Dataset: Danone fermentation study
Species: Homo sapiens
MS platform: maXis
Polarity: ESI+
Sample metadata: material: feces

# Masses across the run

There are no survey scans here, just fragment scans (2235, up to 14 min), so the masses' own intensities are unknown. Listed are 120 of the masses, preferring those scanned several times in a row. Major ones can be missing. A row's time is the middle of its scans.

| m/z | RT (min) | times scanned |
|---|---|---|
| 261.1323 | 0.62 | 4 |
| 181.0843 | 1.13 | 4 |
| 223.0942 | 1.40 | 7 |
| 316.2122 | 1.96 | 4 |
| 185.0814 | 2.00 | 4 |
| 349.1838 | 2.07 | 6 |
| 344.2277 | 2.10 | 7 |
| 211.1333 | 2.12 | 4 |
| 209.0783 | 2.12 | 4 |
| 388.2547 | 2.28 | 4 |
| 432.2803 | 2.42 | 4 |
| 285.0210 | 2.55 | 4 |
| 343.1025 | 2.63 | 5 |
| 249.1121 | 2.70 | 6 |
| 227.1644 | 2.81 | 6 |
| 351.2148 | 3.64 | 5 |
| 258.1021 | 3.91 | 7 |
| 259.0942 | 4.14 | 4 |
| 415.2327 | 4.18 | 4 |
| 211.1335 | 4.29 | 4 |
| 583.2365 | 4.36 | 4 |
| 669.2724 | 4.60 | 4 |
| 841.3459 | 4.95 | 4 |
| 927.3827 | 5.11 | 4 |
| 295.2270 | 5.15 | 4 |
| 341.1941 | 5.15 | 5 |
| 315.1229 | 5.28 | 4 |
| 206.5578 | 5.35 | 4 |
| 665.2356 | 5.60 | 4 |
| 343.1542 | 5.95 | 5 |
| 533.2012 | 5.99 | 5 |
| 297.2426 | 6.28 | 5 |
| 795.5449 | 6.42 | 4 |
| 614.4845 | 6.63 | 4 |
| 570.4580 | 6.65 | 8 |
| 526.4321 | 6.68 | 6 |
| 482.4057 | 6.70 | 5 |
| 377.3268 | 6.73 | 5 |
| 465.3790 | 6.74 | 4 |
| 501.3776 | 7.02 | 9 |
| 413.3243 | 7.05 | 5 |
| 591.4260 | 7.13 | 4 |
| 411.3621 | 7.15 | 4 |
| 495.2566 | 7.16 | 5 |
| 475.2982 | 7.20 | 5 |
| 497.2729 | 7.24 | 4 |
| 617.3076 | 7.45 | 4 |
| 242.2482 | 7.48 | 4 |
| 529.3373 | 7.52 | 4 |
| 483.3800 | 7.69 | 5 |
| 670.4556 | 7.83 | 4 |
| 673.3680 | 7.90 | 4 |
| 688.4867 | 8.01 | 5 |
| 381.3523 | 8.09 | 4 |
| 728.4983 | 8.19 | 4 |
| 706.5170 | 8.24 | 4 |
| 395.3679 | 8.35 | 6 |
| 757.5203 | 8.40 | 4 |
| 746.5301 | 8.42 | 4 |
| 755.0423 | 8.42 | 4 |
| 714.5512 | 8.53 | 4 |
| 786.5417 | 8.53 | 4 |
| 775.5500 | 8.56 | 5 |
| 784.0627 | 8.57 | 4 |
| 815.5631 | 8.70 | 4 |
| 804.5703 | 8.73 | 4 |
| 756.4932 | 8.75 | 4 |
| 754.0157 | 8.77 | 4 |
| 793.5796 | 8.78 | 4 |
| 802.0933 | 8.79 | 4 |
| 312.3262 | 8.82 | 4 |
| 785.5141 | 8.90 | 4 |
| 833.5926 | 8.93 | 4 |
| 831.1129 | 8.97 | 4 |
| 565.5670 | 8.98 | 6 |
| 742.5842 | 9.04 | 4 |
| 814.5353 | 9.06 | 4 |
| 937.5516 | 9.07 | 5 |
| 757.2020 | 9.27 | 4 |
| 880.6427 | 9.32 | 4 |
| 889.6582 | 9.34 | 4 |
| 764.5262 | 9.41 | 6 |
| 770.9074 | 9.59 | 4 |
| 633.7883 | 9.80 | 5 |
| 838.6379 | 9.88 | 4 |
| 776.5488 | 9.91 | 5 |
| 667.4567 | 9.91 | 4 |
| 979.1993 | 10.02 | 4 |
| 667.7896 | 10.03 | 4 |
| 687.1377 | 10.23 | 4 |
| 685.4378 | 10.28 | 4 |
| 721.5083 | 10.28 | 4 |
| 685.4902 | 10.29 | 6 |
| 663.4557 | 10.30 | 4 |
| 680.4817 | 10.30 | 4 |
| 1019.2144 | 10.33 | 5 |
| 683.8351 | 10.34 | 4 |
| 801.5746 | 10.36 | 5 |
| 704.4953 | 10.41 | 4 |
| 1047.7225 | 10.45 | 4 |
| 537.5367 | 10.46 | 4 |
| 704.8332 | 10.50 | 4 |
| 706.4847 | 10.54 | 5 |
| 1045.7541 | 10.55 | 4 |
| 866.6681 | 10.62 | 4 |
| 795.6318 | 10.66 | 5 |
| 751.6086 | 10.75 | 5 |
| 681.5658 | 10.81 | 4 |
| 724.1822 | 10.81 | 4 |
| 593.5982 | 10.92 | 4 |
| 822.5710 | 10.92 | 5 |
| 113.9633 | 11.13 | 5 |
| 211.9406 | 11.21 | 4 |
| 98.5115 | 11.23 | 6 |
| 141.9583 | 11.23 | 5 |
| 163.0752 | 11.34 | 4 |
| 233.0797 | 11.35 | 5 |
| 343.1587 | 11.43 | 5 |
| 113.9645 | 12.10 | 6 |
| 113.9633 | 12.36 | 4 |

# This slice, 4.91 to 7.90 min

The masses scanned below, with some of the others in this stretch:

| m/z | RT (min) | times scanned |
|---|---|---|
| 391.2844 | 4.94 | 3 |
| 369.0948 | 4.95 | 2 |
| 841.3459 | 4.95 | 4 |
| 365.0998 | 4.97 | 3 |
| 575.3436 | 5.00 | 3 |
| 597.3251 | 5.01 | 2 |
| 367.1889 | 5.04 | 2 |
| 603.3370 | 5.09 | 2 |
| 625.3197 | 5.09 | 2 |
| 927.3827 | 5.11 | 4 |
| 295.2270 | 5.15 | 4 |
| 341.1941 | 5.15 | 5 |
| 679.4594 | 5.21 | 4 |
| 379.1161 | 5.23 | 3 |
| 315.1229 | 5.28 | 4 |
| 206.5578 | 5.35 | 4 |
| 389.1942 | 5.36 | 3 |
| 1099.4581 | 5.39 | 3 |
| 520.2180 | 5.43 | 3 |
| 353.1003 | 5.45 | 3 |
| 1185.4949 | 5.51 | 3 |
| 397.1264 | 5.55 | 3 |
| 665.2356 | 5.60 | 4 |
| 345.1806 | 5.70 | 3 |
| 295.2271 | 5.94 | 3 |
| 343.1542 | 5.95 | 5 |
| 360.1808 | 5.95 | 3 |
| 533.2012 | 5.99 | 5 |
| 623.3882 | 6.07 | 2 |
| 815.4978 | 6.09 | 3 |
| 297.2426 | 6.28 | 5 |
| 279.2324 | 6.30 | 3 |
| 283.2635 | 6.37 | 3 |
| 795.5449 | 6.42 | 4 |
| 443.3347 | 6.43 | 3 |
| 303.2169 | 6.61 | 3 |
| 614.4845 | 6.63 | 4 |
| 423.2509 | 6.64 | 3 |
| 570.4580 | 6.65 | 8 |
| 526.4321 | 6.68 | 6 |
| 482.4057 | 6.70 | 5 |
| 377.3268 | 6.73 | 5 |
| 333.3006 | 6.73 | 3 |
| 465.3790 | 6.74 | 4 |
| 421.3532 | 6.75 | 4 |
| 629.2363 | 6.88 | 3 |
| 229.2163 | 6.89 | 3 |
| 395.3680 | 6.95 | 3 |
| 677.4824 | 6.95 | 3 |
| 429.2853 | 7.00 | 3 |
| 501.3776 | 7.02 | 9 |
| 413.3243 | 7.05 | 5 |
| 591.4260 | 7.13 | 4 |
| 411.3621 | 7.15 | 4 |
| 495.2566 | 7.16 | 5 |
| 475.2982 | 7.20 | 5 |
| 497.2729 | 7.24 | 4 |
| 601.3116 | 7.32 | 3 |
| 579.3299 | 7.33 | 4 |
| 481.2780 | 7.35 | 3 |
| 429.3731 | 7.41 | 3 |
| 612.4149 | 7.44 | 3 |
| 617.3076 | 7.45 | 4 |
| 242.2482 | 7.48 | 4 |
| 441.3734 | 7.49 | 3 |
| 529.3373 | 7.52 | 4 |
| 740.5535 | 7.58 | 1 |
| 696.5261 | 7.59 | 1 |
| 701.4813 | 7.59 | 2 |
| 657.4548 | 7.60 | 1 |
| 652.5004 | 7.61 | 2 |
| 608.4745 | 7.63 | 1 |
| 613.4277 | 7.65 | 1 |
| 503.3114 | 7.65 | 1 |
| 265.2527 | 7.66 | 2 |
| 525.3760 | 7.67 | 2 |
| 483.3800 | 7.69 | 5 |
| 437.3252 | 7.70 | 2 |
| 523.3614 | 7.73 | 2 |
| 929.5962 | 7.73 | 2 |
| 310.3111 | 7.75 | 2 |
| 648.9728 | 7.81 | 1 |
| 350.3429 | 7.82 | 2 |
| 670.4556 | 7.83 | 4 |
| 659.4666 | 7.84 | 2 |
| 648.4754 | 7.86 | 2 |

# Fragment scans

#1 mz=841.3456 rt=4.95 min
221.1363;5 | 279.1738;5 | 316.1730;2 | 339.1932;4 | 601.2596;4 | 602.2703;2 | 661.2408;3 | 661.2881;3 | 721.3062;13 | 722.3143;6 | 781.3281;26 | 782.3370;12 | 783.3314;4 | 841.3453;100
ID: Tentative composition C38H58NaO19+. This scan alone may not settle the call.
Annotated peaks:
279.1738: C20H23O+
601.2596: C30H42NaO11+
782.3370: C38H54O17+•
841.3453: C38H58NaO19+ (precursor)

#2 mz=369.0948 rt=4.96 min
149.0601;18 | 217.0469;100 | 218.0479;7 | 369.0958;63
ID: Tentative composition C18H18NaO7+. This scan alone may not settle the call.
Annotated peaks:
149.0601: C9H9O2+
217.0469: C10H10NaO4+ (C8H8O3 lost)
369.0958: C18H18NaO7+ (precursor)

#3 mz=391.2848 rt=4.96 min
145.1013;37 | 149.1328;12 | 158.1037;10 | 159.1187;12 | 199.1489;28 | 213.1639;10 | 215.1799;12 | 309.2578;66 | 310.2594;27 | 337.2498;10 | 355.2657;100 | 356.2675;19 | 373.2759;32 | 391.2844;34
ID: Composition C24H39O4+; not identified further. This scan alone may not settle the call.

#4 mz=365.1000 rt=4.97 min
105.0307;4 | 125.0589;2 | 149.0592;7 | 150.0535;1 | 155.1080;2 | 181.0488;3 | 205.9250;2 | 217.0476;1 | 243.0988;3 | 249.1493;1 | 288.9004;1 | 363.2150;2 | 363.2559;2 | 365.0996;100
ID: Tentative composition C19H18NaO6+.

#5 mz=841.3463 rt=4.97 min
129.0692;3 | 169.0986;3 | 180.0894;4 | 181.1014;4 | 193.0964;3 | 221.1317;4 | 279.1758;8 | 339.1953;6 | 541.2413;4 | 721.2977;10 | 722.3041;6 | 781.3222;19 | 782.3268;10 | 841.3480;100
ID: Tentative composition C38H58NaO19+. This scan alone may not settle the call.
Annotated peaks:
129.0692: C10H9+
181.1014: C14H13+
221.1317: C17H17+
339.1953: C22H27O3+
541.2413: C28H38NaO9+
781.3222: C36H54NaO17+ (C2H4O2 lost)
841.3480: C38H58NaO19+ (precursor)

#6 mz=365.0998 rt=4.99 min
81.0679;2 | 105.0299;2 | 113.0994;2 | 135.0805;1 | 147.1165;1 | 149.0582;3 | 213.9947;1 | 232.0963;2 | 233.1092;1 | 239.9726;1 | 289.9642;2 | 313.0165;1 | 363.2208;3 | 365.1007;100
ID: Tentative composition C19H18NaO6+. This scan alone may not settle the call.

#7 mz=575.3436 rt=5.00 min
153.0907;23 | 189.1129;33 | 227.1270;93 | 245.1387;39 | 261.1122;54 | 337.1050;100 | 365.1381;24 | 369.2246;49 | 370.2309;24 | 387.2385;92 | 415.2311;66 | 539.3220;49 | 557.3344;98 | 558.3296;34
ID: Composition C29H51O11+; not identified further.
Annotated peaks:
153.0907: C9H13O2+
189.1129: C9H17O4+
227.1270: C12H19O4+
245.1387: C12H21O5+
261.1122: C15H17O4+
369.2246: C20H33O6+
387.2385: C20H35O7+ (C9H16O4 lost)
415.2311: C21H35O8+ (C8H16O3 lost)
539.3220: C29H47O9+ (2 H2O lost)
557.3344: C29H49O10+ (H2O lost)

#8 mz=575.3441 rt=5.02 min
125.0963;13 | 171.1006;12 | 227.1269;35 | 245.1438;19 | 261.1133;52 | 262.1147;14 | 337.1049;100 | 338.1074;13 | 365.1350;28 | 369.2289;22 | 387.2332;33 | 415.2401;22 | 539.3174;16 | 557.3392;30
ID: Tentative composition C29H51O11+. This scan alone may not settle the call. Some main peaks are unassigned, so the spectrum may be mixed.

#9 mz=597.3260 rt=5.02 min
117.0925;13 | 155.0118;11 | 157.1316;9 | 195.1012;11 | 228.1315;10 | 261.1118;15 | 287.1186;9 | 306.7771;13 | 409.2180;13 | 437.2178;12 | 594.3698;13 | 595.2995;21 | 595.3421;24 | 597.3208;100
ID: Composition C29H50NaO11+; not identified further. This scan alone may not settle the call.

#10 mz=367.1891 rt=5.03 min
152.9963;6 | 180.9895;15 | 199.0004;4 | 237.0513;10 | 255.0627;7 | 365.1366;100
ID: Tentative composition C16H32O7P+. This scan alone may not settle the call. Some main peaks are unassigned, so the spectrum may be mixed.

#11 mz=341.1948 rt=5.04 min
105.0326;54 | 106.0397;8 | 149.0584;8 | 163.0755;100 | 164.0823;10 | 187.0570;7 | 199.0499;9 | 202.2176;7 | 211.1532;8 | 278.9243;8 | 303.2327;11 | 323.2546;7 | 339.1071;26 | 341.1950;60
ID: Tentative composition C18H29O6+. This scan alone may not settle the call.
Annotated peaks:
105.0326: C7H5O+
163.0755: C10H11O2+ (C8H18O4 lost)
341.1950: C18H29O6+ (precursor)

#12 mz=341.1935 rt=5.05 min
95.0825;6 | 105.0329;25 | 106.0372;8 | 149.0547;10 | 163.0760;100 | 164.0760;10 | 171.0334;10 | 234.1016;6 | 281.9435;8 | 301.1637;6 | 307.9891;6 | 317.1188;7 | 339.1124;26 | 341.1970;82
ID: Tentative composition C18H29O6+. This scan alone may not settle the call.
Annotated peaks:
105.0329: C7H5O+
163.0760: C10H11O2+ (C8H18O4 lost)
301.1637: C15H25O6+ (C3H4 lost)
341.1970: C18H29O6+ (precursor)

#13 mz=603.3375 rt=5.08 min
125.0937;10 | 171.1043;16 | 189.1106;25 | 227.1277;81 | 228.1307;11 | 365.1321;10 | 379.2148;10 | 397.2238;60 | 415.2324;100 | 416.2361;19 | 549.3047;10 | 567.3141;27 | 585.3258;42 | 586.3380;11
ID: Tentative composition C30H51O12+.
Annotated peaks:
227.1277: C12H19O4+
397.2238: C21H33O7+
415.2324: C21H35O8+ (C9H16O4 lost)
549.3047: C30H45O9+ (3 H2O lost)
567.3141: C30H47O10+ (2 H2O lost)
585.3258: C30H49O11+ (H2O lost)

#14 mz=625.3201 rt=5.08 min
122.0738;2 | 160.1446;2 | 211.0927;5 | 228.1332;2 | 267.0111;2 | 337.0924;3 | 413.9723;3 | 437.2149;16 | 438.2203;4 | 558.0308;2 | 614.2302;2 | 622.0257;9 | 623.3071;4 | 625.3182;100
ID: Tentative composition C30H50NaO12+. This scan alone may not settle the call.

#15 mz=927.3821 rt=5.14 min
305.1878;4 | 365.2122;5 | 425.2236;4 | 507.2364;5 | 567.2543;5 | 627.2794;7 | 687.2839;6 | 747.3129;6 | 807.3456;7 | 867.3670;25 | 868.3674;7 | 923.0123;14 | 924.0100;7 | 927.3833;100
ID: No confident match or formula.

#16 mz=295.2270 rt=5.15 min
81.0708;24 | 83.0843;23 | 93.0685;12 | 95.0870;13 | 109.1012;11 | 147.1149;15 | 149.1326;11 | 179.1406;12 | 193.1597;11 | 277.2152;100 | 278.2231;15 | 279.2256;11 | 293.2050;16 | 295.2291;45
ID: Tentatively the lipid FA 18:2;O2 (C18H32O4, [M+H-H2O]+).
Annotated peaks:
109.1012: C8H13+ (C10H18O3 lost)
149.1326: C11H17+ (C7H14O3 lost)
277.2152: C18H29O2+ (H2O lost)
278.2231: C18H30O2+•
295.2291: C18H31O3+ (precursor)

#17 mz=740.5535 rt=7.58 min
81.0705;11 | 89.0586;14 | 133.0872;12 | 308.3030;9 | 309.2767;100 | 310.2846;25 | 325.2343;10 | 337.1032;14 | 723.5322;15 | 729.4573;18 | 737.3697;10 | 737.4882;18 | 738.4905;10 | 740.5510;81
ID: Tentative composition C38H78NO12+. This scan alone may not settle the call.
Annotated peaks:
81.0705: C6H9+
89.0586: C4H9O2+
309.2767: C20H37O2+
740.5510: C38H78NO12+ (precursor)

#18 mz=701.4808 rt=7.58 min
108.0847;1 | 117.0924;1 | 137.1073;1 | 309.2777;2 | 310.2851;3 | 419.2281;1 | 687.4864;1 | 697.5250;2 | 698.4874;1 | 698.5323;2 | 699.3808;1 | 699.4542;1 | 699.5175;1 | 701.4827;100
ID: Tentative composition C36H70NaO11+. This scan alone may not settle the call.

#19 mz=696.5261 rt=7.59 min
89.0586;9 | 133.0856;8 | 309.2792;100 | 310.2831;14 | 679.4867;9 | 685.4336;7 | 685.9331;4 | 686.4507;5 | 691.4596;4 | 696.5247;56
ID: Tentatively CCCCCCCCC=CCCCCCCCC(=O)OCCOCCOCCOCCOCCOCCOCCOCCOCCO or a related isomer (C36H70O11, [M+NH4]+). Likely class: Fatty Acyls. This scan alone may not settle the call.
Annotated peaks:
89.0586: C4H9O2+
133.0856: C6H13O3+
309.2792: C20H37O2+
696.5247: C36H74NO11+ (precursor)

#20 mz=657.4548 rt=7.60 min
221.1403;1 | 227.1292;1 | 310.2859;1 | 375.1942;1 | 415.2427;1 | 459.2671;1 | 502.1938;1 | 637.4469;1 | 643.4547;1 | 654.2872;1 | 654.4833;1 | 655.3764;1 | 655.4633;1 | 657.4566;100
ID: Composition C34H66NaO10+; not identified further. Another ion of the same compound would help confirm this.

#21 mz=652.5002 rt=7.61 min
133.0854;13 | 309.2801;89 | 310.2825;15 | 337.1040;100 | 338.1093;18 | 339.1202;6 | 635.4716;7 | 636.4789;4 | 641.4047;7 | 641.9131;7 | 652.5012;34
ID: Composition C34H70NO10+; not identified further.

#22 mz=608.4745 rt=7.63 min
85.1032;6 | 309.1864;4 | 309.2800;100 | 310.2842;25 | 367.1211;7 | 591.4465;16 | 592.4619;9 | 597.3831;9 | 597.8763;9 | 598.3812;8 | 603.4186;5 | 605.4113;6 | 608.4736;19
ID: Ion C32H66NO9+, likely [M+NH4]+ of C32H62O9; structure open. This scan alone may not settle the call.
Possible structures for C32H62O9 [M+NH4]+ (probability):
CCCCCCCCC=CCCCCCCCC(=O)OCCOCCOCCOCCOCCOCCOCCO (in silico), p=0.16
not listed, p=0.84
Annotated peaks:
309.2800: C20H37O2+
591.4465: C32H63O9+ (NH3 lost)
608.4736: C32H66NO9+ (precursor)

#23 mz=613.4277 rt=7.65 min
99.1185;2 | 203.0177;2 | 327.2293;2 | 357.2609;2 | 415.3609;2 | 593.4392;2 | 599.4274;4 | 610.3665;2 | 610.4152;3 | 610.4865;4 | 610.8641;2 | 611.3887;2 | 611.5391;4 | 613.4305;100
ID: Appears at about the same time as scan 22, and the two masses fit one molecule, C32H62O9, as [M+NH4]+ there and [M+Na]+ here. So this ion is probably C32H62NaO9+.

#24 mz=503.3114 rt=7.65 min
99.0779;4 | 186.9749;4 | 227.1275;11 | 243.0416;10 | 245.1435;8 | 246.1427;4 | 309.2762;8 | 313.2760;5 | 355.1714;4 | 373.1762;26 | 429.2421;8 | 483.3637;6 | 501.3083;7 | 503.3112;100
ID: Tentative composition C28H43N2O6+.

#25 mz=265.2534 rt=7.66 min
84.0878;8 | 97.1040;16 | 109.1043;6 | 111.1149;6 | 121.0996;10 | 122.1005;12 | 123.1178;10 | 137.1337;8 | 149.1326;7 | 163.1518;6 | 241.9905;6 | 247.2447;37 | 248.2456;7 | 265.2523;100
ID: Composition C18H33O+; not identified further.

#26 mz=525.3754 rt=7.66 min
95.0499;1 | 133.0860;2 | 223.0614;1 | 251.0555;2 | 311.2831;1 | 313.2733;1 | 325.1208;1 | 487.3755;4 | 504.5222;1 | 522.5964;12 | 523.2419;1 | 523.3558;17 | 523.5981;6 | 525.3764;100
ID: Tentative composition C28H54NaO7+. This scan alone may not settle the call.

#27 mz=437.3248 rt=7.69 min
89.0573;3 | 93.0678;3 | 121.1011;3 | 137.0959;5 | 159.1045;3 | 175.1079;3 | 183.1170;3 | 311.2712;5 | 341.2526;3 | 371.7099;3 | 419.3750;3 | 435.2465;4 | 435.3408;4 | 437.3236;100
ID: Tentative composition C26H45O5+. This scan alone may not settle the call.

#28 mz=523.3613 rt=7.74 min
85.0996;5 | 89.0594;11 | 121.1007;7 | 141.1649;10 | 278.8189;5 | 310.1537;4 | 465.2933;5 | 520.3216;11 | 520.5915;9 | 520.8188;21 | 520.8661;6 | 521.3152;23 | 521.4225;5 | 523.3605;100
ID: Tentative composition C30H51O7+. This scan alone may not settle the call.

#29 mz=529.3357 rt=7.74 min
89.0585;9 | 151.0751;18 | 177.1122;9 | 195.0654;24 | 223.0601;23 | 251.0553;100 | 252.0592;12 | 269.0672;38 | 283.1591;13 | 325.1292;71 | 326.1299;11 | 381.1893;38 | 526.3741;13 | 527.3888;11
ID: No confident match or formula.

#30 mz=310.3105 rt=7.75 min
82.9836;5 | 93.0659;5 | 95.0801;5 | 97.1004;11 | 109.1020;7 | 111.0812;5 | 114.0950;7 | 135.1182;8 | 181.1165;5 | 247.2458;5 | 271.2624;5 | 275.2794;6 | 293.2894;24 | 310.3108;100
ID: Tentative composition C20H40NO+.

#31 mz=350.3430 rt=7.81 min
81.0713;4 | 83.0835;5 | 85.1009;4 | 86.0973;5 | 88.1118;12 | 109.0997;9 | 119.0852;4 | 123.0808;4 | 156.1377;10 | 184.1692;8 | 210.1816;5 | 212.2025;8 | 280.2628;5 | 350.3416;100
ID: Tentatively amylamine-C18:2, CCCCCC=CCC=CCCCCCCCC(=O)NCCCCC or a related isomer (C23H43NO, [M+H]+).

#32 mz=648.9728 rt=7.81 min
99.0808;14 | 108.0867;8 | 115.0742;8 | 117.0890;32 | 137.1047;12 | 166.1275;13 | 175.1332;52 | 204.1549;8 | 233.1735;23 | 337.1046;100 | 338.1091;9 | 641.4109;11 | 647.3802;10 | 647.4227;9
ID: By mass alone: 99.0808 C6H11O+.

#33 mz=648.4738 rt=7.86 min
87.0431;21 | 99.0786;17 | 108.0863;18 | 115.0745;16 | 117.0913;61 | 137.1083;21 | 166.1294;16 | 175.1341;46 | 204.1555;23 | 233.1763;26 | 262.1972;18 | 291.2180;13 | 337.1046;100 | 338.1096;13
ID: By mass alone: 117.0913 C6H13O2+, 87.0431 C4H7O2+.

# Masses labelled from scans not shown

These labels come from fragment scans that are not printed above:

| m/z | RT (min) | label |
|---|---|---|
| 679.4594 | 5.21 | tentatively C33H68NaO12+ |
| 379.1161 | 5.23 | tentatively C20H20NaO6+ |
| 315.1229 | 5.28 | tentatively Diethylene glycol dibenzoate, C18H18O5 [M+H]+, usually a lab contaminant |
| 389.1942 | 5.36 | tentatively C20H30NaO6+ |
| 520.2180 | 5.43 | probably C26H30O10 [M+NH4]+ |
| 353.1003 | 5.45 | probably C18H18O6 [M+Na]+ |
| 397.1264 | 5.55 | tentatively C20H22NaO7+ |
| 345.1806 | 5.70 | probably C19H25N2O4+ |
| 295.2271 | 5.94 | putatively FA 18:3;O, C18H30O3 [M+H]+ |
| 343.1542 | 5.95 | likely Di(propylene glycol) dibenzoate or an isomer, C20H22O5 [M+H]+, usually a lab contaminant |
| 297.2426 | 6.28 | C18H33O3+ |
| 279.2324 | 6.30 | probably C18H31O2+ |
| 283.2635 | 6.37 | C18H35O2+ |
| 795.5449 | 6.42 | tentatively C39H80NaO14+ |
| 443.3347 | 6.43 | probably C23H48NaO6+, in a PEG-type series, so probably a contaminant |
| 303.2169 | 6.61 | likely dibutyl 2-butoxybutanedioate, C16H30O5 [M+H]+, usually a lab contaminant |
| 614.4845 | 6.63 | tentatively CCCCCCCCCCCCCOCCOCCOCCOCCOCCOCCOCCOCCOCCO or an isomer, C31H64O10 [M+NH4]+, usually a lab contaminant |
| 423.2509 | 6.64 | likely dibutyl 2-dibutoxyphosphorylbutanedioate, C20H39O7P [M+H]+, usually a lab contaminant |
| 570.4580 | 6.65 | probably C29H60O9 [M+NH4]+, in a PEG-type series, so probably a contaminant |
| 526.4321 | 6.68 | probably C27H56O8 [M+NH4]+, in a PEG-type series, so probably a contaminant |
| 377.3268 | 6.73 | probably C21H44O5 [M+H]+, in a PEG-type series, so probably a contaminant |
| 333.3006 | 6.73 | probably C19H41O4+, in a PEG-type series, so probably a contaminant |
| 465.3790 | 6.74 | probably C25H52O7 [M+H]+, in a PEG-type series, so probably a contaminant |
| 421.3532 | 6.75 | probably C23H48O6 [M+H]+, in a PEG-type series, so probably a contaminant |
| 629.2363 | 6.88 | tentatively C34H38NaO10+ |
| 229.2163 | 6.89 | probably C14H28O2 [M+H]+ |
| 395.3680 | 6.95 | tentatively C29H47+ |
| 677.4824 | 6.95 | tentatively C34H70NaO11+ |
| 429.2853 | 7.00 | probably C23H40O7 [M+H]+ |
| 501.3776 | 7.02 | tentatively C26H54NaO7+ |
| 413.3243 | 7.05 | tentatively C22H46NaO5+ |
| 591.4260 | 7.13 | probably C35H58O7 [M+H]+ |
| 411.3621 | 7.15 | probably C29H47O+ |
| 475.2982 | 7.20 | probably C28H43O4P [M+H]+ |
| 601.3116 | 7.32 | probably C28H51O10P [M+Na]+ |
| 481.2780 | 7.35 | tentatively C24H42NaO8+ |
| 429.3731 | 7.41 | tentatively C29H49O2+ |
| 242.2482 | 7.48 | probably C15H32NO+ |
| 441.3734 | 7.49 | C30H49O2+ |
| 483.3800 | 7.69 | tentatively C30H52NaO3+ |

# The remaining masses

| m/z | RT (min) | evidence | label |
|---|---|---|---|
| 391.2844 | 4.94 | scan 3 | probably C24H39O4+ |
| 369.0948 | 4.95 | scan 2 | tentatively C18H18NaO7+ |
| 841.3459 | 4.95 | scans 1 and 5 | tentatively C38H58NaO19+ |
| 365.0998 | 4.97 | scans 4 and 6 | tentatively C19H18NaO6+ |
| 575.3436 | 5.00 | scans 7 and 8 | C29H51O11+ |
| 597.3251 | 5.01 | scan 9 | probably C29H50NaO11+ |
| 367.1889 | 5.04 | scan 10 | tentatively C16H32O7P+ (the spectrum may be mixed) |
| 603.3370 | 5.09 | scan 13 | tentatively C30H51O12+ |
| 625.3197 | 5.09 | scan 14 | tentatively C30H50NaO12+ |
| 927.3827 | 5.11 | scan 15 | unlabelled |
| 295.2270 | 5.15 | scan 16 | tentatively FA 18:2;O2, C18H32O4 [M+H-H2O]+ |
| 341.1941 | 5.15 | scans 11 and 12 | tentatively C18H29O6+ |
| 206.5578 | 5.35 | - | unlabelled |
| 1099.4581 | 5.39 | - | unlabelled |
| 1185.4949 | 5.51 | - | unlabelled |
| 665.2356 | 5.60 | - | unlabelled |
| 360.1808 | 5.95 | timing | probably [M+NH4]+ of the molecule that gives 343.1542 (likely Di(propylene glycol) dibenzoate or an isomer), usually a lab contaminant |
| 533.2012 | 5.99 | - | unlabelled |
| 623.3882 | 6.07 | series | probably a PEG-type polymer or detergent, in a series 44.026 Da apart in neutral mass |
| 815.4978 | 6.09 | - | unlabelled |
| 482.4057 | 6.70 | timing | probably [M+NH4]+ of the molecule that gives 465.3790 (C25H52O7), in a PEG-type series, so probably a contaminant |
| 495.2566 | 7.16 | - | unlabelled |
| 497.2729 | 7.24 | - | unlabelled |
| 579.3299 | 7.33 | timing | probably [M+H]+ of the molecule that gives 601.3116 (C28H51O10P) |
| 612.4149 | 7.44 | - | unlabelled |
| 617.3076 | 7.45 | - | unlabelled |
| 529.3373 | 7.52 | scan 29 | unlabelled |
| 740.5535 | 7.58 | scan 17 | tentatively C38H78NO12+ |
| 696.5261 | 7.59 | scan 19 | tentatively CCCCCCCCC=CCCCCCCCC(=O)OCCOCCOCCOCCOCCOCCOCCOCCOCCO or an isomer, C36H70O11 [M+NH4]+, usually a lab contaminant |
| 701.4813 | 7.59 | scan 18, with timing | probably [M+Na]+ of the molecule that gives 696.5261 (C36H70O11), usually a lab contaminant |
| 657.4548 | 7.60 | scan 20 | probably C34H66NaO10+ |
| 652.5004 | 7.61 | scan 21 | probably C34H70NO10+ |
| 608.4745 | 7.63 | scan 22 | probably C32H62O9 [M+NH4]+ |
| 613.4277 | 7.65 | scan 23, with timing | probably [M+Na]+ of the molecule that gives 608.4745 (C32H62O9) |
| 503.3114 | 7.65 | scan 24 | tentatively C28H43N2O6+ |
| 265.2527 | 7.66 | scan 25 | probably C18H33O+ |
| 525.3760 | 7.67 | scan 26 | tentatively C28H54NaO7+ |
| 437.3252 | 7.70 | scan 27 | tentatively C26H45O5+ |
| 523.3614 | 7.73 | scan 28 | tentatively C30H51O7+ |
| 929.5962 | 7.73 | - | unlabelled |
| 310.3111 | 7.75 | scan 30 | tentatively C20H40NO+ |
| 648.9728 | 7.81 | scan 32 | unlabelled |
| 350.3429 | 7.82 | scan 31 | tentatively amylamine-C18:2 or an isomer, C23H43NO [M+H]+ |
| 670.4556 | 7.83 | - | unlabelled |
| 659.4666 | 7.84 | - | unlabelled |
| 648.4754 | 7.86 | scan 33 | unlabelled |

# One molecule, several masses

- At 5.95 min, 2 masses probably come from one molecule, likely Di(propylene glycol) dibenzoate or an isomer (C20H22O5), usually a lab contaminant: 343.1542 [M+H]+ and 360.1808 [M+NH4]+.
- At 6.74 min, 2 masses probably come from one molecule, C25H52O7, in a PEG-type series, so probably a contaminant: 465.3790 [M+H]+ and 482.4057 [M+NH4]+.
- At 7.32 min, 2 masses probably come from one molecule, C28H51O10P: 601.3116 [M+Na]+ and 579.3299 [M+H]+.
- At 7.59 min, 2 masses probably come from one molecule, tentatively CCCCCCCCC=CCCCCCCCC(=O)OCCOCCOCCOCCOCCOCCOCCOCCOCCO or an isomer (C36H70O11), usually a lab contaminant: 696.5261 [M+NH4]+ and 701.4813 [M+Na]+.
- At 7.63 min, 2 masses probably come from one molecule, C32H62O9: 608.4745 [M+NH4]+ and 613.4277 [M+Na]+.